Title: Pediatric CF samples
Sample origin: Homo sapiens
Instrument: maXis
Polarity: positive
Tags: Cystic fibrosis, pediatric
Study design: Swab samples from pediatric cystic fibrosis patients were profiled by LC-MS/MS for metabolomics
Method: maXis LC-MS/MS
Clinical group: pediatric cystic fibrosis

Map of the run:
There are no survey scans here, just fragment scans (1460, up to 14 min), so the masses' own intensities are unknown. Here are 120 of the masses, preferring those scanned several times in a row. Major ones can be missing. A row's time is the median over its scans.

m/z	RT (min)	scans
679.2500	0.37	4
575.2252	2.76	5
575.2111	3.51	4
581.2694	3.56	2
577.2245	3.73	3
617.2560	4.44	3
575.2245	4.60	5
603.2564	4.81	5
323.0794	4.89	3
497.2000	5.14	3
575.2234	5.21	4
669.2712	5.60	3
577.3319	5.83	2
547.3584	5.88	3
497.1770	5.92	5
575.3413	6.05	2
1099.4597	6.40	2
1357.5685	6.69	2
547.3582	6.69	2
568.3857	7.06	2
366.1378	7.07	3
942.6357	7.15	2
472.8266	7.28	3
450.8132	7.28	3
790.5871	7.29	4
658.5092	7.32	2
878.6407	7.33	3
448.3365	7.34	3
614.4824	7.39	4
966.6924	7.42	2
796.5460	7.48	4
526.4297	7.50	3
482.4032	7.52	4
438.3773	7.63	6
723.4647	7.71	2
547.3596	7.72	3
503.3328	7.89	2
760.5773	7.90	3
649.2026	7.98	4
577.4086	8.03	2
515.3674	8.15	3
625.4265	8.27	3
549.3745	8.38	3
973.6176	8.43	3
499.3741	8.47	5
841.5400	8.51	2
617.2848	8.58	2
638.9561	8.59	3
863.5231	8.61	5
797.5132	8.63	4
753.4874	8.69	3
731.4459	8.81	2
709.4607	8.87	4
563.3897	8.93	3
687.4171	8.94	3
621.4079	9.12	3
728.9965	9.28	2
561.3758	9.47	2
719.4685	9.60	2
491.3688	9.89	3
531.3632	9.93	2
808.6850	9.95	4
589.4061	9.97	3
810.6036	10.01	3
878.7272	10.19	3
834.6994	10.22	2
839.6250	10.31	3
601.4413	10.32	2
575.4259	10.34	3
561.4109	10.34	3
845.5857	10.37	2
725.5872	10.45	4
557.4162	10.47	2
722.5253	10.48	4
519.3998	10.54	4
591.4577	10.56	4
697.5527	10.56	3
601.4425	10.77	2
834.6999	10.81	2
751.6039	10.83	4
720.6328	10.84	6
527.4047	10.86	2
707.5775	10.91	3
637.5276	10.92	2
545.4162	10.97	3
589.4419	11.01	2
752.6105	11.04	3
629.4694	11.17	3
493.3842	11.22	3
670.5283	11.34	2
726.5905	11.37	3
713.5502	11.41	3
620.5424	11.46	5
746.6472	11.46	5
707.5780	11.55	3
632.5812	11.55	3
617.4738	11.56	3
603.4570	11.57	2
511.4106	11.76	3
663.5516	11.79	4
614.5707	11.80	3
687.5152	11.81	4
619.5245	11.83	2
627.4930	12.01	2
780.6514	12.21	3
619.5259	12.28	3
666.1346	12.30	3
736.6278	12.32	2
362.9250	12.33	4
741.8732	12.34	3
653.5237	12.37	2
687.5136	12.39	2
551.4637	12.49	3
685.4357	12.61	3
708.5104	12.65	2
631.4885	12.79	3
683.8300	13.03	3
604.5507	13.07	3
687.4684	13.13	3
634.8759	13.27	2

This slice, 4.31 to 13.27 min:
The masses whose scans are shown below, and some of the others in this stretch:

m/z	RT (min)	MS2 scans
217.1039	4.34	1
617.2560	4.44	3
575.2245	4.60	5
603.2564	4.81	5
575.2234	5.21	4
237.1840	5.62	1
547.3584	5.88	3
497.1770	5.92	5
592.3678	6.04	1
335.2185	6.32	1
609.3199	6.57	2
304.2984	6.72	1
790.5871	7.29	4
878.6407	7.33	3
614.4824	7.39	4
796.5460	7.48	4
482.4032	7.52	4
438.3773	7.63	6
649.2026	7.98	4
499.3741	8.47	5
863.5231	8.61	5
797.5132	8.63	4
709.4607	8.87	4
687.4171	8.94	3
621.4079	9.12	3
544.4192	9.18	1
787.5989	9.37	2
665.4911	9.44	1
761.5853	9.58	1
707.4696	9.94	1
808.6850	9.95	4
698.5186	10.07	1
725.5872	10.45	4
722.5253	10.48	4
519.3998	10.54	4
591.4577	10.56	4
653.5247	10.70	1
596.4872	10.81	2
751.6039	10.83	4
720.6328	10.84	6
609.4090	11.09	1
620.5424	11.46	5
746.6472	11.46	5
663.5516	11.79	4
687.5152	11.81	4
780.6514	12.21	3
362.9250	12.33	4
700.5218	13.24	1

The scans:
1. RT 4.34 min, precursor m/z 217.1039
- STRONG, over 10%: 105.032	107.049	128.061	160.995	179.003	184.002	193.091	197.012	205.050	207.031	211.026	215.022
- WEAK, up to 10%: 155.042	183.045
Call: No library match. No confident formula.

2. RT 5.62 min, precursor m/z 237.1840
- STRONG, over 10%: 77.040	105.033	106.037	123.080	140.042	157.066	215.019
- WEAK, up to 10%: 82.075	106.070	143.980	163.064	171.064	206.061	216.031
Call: Composition C15H25O2+; not identified further. Confidence 0.95.
Candidates for C15H24O2 [M+H]+, with the chance of each:
- 21% 2,6-di-tert-butyl-4-methoxyphenol, COc1cc(C(C)(C)C)c(O)c(C(C)(C)C)c1
- 4% 2,5-Di-tert-butyl-4-methoxyphenol, COc1cc(C(C)(C)C)c(O)cc1C(C)(C)C
- 75% other
Peak assignments:
- 123.080 = C8H11O+
- 105.033 = C7H5O+

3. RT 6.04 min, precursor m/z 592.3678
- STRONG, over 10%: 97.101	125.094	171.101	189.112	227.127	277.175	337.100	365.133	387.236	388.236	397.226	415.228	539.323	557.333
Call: Composition C29H54NO11+; not identified further. Confidence 0.95.
Peak assignments:
- 539.323 = C29H47O9+
- 387.236 = C20H35O7+
- 337.100 = C12H19NO10+•
- 227.127 = C12H19O4+
- 189.112 = C9H17O4+
- 171.101 = C9H15O3+
- 97.101 = C7H13+

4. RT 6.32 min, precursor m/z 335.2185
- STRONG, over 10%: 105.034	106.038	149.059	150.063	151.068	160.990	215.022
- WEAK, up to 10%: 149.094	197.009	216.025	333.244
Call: Composition C18H32NaO4+; not identified further. Another ion of the same compound would help confirm this. Confidence 0.91.
Peak assignments:
- 149.094 = C8H14NaO+
- 149.059 = C9H9O2+
- 105.034 = C7H5O+

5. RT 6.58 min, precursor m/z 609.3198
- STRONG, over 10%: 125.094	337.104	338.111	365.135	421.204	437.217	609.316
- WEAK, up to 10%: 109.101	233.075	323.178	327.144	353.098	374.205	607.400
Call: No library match. No confident formula. Low-mass fragments fit 109.101 C8H13+.

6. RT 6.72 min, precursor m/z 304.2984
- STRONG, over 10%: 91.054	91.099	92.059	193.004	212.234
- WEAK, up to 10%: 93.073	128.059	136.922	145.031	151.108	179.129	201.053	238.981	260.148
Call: Composition C21H38N+; not identified further. Confidence 0.99. Likely class: Benzene and substituted derivatives.
Peak assignments:
- 91.054 = C7H7+

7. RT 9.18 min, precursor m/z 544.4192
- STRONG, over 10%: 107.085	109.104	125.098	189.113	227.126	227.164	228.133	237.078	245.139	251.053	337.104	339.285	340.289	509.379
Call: Tentative composition C30H58NO7+.

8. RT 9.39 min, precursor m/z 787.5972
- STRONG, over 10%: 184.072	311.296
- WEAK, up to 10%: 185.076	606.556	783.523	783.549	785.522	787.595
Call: Tentative composition C44H85NO8P+. What was isolated is the M+1 isotope of that ion. Confidence 0.77.

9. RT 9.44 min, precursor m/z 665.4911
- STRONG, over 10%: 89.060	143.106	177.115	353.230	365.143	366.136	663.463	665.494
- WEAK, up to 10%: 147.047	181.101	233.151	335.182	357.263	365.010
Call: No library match. No confident formula. Low-mass fragments fit 89.060 C4H9O2+.

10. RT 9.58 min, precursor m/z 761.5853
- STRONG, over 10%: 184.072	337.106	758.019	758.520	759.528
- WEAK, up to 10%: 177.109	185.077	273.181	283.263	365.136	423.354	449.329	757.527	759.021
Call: A weak lead: PC 34:1, C42H82NO8P, [M+H]+. What was isolated is the M+1 isotope of that ion. Confidence 0.61.

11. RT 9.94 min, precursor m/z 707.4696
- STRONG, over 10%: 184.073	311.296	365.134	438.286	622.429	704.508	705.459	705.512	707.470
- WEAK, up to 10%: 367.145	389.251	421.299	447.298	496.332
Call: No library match. No confident formula.

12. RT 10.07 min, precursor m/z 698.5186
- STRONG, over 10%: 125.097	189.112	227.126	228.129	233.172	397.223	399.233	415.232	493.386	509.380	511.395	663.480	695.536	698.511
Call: Tentative composition C39H72NO9+. Another ion of the same compound would help confirm this.

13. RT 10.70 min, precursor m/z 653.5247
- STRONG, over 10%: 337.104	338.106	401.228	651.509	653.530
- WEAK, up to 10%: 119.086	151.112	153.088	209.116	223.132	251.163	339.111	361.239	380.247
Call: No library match. No confident formula. Low-mass fragments fit 151.112 C10H15O+, 119.086 C9H11+.

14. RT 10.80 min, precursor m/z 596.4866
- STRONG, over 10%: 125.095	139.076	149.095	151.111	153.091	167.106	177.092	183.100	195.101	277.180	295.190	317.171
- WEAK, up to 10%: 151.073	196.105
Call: Likely formula C35H62O6 ([M+NH4]+, ion C35H66NO6+). Confidence 0.91.
Peak assignments:
- 295.190 = C17H27O4+
- 277.180 = C17H25O3+
- 195.101 = C11H15O3+
- 167.106 = C10H15O2+
- 153.091 = C9H13O2+
- 151.111 = C10H15O+
- 149.095 = C10H13O+
- 139.076 = C8H11O2+
- 125.095 = C8H13O+

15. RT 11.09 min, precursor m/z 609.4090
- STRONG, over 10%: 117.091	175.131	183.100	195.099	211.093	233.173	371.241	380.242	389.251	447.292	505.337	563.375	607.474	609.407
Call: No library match. No confident formula. Low-mass fragments fit 117.091 C6H13O2+.

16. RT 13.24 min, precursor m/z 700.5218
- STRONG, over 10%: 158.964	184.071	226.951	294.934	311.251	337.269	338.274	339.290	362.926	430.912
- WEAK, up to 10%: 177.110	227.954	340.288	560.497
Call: Composition C39H75NO7P+; not identified further. A better scan would help confirm this. Much of the strong signal is not assigned to this ion.

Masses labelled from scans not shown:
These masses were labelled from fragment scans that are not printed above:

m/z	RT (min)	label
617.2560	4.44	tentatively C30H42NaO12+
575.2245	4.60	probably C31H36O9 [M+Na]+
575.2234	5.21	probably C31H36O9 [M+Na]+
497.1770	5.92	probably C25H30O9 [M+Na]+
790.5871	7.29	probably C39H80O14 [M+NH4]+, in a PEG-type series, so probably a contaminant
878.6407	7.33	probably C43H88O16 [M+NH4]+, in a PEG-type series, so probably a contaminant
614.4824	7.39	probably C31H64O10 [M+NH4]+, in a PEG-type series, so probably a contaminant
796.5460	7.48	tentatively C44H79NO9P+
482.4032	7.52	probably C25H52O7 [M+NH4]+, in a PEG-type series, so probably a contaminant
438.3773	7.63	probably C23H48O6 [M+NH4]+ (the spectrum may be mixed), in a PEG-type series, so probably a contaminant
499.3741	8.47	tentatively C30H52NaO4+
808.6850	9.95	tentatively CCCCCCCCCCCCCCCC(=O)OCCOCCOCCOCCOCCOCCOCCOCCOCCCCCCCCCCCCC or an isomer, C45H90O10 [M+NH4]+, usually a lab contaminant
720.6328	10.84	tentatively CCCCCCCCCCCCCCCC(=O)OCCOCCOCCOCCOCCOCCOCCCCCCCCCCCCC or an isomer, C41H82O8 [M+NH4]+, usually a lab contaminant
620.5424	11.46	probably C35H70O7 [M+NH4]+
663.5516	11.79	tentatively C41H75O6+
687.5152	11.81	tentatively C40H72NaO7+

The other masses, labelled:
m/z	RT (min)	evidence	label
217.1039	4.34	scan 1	unknown
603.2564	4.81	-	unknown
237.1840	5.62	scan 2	C15H25O2+
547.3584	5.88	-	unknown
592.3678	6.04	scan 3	C29H54NO11+
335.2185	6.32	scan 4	probably C18H32NaO4+
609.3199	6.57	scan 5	unknown
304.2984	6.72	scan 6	C21H38N+
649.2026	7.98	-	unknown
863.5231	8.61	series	probably a PEG-type polymer or detergent, in a series 44.026 Da apart in neutral mass
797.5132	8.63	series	probably a PEG-type polymer or detergent, in a series 44.026 Da apart in neutral mass
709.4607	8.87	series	probably a PEG-type polymer or detergent, in a series 44.026 Da apart in neutral mass
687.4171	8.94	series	probably a PEG-type polymer or detergent, in a series 44.026 Da apart in neutral mass
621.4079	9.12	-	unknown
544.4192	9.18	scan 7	tentatively C30H58NO7+
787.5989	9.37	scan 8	perhaps an isotope peak of C44H85NO8P+
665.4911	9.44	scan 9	unknown
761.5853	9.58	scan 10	perhaps an isotope peak of C42H83NO8P+
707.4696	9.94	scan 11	unknown
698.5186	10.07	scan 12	tentatively C39H72NO9+
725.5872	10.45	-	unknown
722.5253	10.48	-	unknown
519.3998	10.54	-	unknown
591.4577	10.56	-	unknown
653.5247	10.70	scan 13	unknown
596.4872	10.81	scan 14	probably C35H62O6 [M+NH4]+
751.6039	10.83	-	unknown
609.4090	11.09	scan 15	unknown
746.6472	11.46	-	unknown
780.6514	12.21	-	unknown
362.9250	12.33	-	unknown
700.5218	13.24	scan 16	probably C39H75NO7P+ (the spectrum may be mixed)